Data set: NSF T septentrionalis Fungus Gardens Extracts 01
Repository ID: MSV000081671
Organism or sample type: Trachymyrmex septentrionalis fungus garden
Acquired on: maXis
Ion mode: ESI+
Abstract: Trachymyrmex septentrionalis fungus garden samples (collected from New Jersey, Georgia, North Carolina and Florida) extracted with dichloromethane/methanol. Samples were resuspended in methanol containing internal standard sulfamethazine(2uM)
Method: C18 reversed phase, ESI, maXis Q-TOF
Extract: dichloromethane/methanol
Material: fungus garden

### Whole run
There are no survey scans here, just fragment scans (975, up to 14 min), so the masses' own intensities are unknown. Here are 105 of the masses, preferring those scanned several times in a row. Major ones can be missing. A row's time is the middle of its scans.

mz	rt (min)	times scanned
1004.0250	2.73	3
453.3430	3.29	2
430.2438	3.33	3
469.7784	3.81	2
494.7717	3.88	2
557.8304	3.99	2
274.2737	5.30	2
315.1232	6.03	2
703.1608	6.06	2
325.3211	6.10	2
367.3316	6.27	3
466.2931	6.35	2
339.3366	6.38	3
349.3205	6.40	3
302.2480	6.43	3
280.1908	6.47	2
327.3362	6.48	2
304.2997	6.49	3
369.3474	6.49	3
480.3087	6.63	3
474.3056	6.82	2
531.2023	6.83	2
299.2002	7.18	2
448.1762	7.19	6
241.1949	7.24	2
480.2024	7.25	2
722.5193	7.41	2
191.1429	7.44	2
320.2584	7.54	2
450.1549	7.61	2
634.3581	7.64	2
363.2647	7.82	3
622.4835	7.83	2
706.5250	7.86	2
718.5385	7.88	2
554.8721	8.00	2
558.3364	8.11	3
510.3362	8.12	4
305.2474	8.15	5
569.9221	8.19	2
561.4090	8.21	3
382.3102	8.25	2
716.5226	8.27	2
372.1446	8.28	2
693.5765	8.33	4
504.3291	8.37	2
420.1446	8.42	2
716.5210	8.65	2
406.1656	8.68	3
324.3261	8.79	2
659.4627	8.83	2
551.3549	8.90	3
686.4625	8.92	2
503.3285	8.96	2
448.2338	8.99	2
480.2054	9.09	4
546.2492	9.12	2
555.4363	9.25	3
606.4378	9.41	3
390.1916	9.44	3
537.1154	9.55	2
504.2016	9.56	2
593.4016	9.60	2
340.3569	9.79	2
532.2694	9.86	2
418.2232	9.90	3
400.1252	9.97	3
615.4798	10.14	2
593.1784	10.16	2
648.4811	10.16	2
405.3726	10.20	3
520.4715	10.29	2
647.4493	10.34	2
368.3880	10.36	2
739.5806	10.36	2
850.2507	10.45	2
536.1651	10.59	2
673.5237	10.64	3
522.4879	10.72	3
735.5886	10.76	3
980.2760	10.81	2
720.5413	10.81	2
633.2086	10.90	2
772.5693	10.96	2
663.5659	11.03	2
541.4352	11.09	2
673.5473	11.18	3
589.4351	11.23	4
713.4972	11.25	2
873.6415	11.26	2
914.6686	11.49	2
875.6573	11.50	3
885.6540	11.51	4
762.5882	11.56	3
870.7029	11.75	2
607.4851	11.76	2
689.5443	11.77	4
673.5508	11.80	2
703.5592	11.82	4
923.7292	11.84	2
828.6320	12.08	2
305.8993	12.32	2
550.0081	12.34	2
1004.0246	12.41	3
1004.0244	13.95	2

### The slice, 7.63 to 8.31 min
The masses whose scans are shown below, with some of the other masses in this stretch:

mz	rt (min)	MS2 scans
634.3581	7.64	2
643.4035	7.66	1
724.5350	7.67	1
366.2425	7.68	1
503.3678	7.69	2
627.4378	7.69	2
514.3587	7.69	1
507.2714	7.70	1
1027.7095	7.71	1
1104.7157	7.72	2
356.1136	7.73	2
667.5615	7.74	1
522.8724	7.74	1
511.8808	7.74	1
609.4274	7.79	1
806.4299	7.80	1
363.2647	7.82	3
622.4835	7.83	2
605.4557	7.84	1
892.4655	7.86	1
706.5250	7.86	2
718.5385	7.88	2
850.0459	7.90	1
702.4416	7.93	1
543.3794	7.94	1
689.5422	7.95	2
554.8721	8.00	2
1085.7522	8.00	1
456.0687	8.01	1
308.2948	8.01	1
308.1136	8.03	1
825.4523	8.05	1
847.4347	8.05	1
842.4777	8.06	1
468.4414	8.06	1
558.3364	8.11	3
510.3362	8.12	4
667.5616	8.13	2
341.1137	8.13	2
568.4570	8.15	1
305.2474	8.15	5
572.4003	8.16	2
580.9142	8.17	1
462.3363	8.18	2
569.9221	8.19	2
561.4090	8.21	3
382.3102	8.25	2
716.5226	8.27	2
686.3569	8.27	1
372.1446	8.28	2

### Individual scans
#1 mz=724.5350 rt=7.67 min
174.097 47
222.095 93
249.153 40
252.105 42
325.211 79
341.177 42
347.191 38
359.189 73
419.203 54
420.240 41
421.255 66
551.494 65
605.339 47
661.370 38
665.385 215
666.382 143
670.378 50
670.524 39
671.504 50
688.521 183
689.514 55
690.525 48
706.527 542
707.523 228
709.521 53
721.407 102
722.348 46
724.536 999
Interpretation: Tentative composition C41H74NO9+.

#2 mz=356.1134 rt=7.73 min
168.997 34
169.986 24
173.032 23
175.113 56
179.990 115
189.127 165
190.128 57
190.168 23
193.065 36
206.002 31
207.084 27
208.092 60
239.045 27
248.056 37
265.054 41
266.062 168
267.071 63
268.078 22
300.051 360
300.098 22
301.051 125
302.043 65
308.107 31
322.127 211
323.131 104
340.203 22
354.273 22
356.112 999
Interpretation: Ion C20H22NOS2+, likely [M+H]+ of C20H21NOS2; structure open. Confidence 0.84.
Fragment ions: 189.127 C13H17O+ | 193.065 C14H9O+ | 207.084 C12H15OS+ | 208.092 C12H16OS+• | 248.056 C13H14NS2+ | 265.054 C16H11NOS+• | 266.062 C16H12NOS+ | 267.071 C16H13NOS+• | 268.078 C16H14NOS+ | 300.051 C16H14NOS2+ | 322.127 C20H20NOS+ | 356.112 precursor

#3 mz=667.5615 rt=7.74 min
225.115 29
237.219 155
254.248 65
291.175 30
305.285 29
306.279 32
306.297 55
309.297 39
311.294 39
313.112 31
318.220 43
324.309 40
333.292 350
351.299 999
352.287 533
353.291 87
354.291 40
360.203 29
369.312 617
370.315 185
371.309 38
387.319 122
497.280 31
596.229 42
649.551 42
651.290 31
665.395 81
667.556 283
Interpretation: Tentative composition C39H75N2O6+. Confidence 0.71.
Fragment ions: 254.248 C16H32NO+ | 318.220 C23H28N+ | 351.299 C21H39N2O2+ | 352.287 C24H36N2+• | 369.312 C21H41N2O3+ | 649.551 C39H73N2O5+ | 667.556 precursor

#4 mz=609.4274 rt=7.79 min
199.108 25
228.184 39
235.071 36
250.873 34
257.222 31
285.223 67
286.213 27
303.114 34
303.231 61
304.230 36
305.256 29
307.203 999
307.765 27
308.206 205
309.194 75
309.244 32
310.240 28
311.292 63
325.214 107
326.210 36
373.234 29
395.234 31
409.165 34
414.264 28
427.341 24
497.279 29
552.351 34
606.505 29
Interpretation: Composition C40H58NaO3+; not identified further. This ion alone may not settle the call. Confidence 0.93.
Fragment ions: 303.231 C20H31O2+ | 307.203 C20H28NaO+ | 325.214 C20H30NaO2+

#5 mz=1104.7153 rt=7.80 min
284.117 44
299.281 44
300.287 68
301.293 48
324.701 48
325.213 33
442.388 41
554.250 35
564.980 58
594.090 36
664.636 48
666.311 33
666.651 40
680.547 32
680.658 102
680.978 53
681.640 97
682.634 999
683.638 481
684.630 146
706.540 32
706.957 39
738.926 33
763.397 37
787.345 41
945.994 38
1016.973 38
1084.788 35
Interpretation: Ion C54H107NO19P+, likely [M+H]+ of C54H106NO19P; structure open. Confidence 0.75.
Fragment ions: 442.388 C26H52NO4+ | 681.640 C43H85O5+ | 682.634 C42H84NO5+
Chance of each structure for C54H106NO19P [M+H]+: MIPC-D (C24), CCCCCCCCCCCCCCCCCCCCCC(O)C(O)C(=O)NC(COP(=O)(O)OC1C(O)C(O)C(O)C(O)C1OC1OC(CO)C(O)C(O)C1O)C(O)C(O)CCCCCCCCCCCCCC 0.38 | something else 0.62

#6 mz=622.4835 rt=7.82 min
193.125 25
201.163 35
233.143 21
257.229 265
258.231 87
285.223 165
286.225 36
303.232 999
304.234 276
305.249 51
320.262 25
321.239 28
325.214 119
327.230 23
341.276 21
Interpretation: Composition C40H64NO4+; not identified further. A better scan would help confirm this. Confidence 0.92.
Fragment ions: 303.232 C20H31O2+

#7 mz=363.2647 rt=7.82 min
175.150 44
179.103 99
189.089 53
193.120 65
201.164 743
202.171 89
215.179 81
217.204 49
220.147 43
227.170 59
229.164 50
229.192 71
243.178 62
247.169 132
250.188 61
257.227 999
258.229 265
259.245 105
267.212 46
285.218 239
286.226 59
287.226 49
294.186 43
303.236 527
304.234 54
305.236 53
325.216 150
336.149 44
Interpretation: Tentative composition C21H35N2O3+. A better scan would help confirm this. Confidence 0.78.
Fragment ions: 201.164 C15H21+ | 215.179 C16H23+ | 229.192 C12H25N2O2+ | 247.169 C16H23O2+ | 257.227 C19H29+ | 285.218 C15H29N2O3+

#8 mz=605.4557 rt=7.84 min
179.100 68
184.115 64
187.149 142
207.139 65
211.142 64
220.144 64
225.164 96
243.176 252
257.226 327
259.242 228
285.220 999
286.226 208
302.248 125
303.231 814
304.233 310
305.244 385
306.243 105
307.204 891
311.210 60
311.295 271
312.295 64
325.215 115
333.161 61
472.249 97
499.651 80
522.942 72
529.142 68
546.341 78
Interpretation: Composition C40H61O4+; not identified further. Confidence 0.97.
Fragment ions: 225.164 C17H21+ | 257.226 C19H29+ | 259.242 C19H31+ | 285.220 C20H29O+ | 303.231 C20H31O2+ | 311.295 C20H39O2+ | 325.215 C22H29O2+

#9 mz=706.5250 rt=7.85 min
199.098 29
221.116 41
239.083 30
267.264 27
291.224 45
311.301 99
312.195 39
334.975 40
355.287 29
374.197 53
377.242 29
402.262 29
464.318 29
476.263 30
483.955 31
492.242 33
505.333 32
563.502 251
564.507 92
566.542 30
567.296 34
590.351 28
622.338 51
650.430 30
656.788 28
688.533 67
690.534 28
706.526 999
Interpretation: Tentative composition C41H72NO8+. A better scan would help confirm this.

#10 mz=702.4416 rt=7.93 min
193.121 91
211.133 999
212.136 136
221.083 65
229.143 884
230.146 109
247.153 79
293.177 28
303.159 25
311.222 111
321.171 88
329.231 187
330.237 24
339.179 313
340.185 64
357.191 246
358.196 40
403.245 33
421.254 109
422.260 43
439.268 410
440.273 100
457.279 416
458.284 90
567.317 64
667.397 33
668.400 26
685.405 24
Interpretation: Ion C36H64NO12+, likely [M+NH4]+ of C36H60O12; structure open. Confidence 0.87.
Fragment ions: 211.133 C12H19O3+ | 229.143 C12H21O4+ | 247.153 C12H23O5+ | 311.222 C18H31O4+ | 329.231 C18H33O5+ | 339.179 C18H27O6+ | 357.191 C18H29O7+ | 439.268 C24H39O7+ | 457.279 C24H41O8+

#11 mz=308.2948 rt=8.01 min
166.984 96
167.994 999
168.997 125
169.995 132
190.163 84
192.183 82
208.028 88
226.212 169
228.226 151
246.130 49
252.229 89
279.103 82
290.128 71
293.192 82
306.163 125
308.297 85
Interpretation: Tentative composition C20H38NO+. A better scan would help confirm this. Much of the strong signal is not assigned to this ion.

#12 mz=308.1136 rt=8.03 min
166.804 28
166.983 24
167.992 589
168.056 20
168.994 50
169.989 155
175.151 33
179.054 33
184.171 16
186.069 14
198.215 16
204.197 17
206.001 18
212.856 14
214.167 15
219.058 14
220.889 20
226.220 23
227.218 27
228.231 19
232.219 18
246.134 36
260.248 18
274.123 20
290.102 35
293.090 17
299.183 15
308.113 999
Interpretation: Likely metal adduct ion. Confidence 0.52.

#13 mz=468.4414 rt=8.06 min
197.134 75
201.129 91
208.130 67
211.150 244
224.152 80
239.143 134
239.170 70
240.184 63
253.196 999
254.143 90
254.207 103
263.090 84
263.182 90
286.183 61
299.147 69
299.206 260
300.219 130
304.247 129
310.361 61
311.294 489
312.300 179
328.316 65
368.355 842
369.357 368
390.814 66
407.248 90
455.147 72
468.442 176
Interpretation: Tentative composition C29H58NO3+.

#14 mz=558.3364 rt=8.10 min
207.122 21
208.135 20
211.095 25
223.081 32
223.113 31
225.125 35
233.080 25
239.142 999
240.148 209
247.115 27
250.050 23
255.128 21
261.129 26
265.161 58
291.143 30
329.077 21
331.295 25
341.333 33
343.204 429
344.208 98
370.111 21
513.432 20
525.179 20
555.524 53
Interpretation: Tentative composition C39H44NO2+. Confidence 0.62.
Fragment ions: 239.142 C17H19O+ | 343.204 C25H27O+

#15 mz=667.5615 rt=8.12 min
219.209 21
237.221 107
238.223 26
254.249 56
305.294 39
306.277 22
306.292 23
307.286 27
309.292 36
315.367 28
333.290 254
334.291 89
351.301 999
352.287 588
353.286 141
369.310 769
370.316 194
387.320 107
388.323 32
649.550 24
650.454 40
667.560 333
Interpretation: Ion C39H75N2O6+, likely [M+H]+ of C39H74N2O6; structure open. Confidence 0.71.
Fragment ions: 237.221 C16H29O+ | 254.249 C16H32NO+ | 333.290 C21H37N2O+ | 351.301 C21H39N2O2+ | 352.287 C24H36N2+• | 369.310 C21H41N2O3+ | 387.320 C21H43N2O4+ | 667.560 precursor

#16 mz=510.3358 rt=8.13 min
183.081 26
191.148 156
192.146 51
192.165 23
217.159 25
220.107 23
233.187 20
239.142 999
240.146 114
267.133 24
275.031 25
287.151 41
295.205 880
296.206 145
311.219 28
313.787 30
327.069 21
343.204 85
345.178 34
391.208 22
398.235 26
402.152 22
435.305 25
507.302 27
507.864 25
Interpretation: Ion C35H44NO2+, likely [M+NH4]+ of C35H40O2; structure open. A better scan would help confirm this. Confidence 0.79.
Fragment ions: 239.142 C17H19O+ | 295.205 C21H27O+ | 343.204 C25H27O+

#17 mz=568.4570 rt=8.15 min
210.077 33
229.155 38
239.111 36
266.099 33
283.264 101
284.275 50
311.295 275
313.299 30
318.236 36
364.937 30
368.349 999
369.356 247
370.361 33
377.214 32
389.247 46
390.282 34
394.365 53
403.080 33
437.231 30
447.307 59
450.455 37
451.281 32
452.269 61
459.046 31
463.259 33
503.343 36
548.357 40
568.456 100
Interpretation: Tentative composition C33H62NO6+. A better scan would help confirm this.

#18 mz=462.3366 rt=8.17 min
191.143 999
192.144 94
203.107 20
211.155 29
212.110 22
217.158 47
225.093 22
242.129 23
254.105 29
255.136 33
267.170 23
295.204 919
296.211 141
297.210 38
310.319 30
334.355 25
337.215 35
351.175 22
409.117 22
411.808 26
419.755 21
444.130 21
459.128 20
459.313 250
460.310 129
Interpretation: Ion C31H44NO2+, likely [M+NH4]+ of C31H40O2; structure open. Confidence 0.80.
Fragment ions: 191.143 C13H19O+ | 217.158 C15H21O+ | 295.204 C21H27O+

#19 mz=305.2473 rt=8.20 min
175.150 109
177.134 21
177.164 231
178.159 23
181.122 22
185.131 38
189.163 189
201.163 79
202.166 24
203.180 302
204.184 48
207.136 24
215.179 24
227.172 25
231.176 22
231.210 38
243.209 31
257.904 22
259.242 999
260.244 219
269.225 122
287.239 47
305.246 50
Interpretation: Ion C20H33O2+, likely [M+H]+ of C20H32O2; structure open. A better scan would help confirm this. Confidence 0.71.
Fragment ions: 177.164 C13H21+ | 189.163 C14H21+ | 201.163 C15H21+ | 259.242 C19H31+ | 269.225 C20H29+ | 305.246 precursor
Chance of each structure for C20H32O2 [M+H]+: 8(14)-Abietenic acid, CC(C)C1C=C2CCC3C(C)(C(=O)O)CCCC3(C)C2CC1 0.16 | CCC1(C)C=C2CCC3C(C)(C(=O)O)CCCC3(C)C2CC1 0.04 | 8-Abietenic acid, CC(C)C1CCC2=C(CCC3C(C)(C(=O)O)CCCC23C)C1 0.04 | something else 0.76

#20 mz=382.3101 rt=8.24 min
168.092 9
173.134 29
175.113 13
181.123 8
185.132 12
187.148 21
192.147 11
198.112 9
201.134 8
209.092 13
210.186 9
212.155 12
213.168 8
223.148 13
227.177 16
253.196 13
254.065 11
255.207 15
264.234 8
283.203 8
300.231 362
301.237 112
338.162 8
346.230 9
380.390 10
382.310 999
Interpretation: Tentative composition C26H40NO+. A better scan would help confirm this. Confidence 0.72.
Fragment ions: 187.148 C14H19+ | 300.231 C20H30NO+ | 382.310 precursor
Chance of each structure for C26H39NO [M+H]+: C=C1CC23CCC4C(C)(C(=O)NC5CCCCC5)CCCC4(C)C2=CCC1C3 0.12 | something else 0.88

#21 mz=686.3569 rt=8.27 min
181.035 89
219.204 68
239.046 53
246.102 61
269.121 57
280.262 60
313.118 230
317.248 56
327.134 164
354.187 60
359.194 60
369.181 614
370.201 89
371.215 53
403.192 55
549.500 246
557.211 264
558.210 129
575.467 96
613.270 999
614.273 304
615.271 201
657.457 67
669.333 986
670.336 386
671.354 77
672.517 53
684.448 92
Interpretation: Tentative composition C34H58NO9P2+. A better scan would help confirm this. Confidence 0.78.
Fragment ions: 239.046 C11H12O4P+ | 246.102 C7H22NO4P2+ | 313.118 C15H22O5P+ | 317.248 C21H33O2+ | 327.134 C16H24O5P+ | 369.181 C19H30O5P+ | 370.201 C22H28NO4+ | 613.270 C30H47O9P2+ | 615.271 C29H47NO9P2+• | 669.333 C34H55O9P2+

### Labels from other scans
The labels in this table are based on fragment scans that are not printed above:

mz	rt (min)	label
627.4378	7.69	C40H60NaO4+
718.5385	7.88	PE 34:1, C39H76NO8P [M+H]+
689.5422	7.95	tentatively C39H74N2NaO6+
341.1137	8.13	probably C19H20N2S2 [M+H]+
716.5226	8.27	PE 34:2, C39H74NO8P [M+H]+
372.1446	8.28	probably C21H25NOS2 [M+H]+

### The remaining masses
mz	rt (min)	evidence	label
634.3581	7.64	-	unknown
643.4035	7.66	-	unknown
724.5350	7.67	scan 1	tentatively C41H74NO9+
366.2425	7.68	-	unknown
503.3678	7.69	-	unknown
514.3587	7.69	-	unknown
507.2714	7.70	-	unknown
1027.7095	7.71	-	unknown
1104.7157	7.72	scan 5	probably C54H106NO19P [M+H]+
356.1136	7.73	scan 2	probably C20H21NOS2 [M+H]+
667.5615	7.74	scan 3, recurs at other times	tentatively C39H75N2O6+ (perhaps background, or a peak's tail)
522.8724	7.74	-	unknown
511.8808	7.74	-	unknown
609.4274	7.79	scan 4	probably C40H58NaO3+
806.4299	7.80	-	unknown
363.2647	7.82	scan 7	tentatively C21H35N2O3+
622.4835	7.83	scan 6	probably C40H64NO4+
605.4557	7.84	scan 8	C40H61O4+
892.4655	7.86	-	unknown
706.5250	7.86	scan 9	tentatively C41H72NO8+
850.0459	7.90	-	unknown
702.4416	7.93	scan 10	probably C36H60O12 [M+NH4]+
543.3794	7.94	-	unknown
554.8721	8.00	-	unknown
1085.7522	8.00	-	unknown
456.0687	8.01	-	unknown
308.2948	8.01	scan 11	tentatively C20H38NO+ (the spectrum may be mixed)
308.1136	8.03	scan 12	probably a metal adduct ion
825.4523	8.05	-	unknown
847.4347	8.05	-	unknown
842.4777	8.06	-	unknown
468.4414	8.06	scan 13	tentatively C29H58NO3+
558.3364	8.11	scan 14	tentatively C39H44NO2+
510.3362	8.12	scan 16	probably C35H40O2 [M+NH4]+
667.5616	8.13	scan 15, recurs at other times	probably C39H74N2O6 [M+H]+ (perhaps background, or a peak's tail)
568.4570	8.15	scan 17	tentatively C33H62NO6+
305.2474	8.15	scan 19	probably C20H32O2 [M+H]+
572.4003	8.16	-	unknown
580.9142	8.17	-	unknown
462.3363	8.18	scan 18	probably C31H40O2 [M+NH4]+
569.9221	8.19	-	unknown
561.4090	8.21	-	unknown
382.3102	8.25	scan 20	tentatively C26H40NO+
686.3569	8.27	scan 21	tentatively C34H58NO9P2+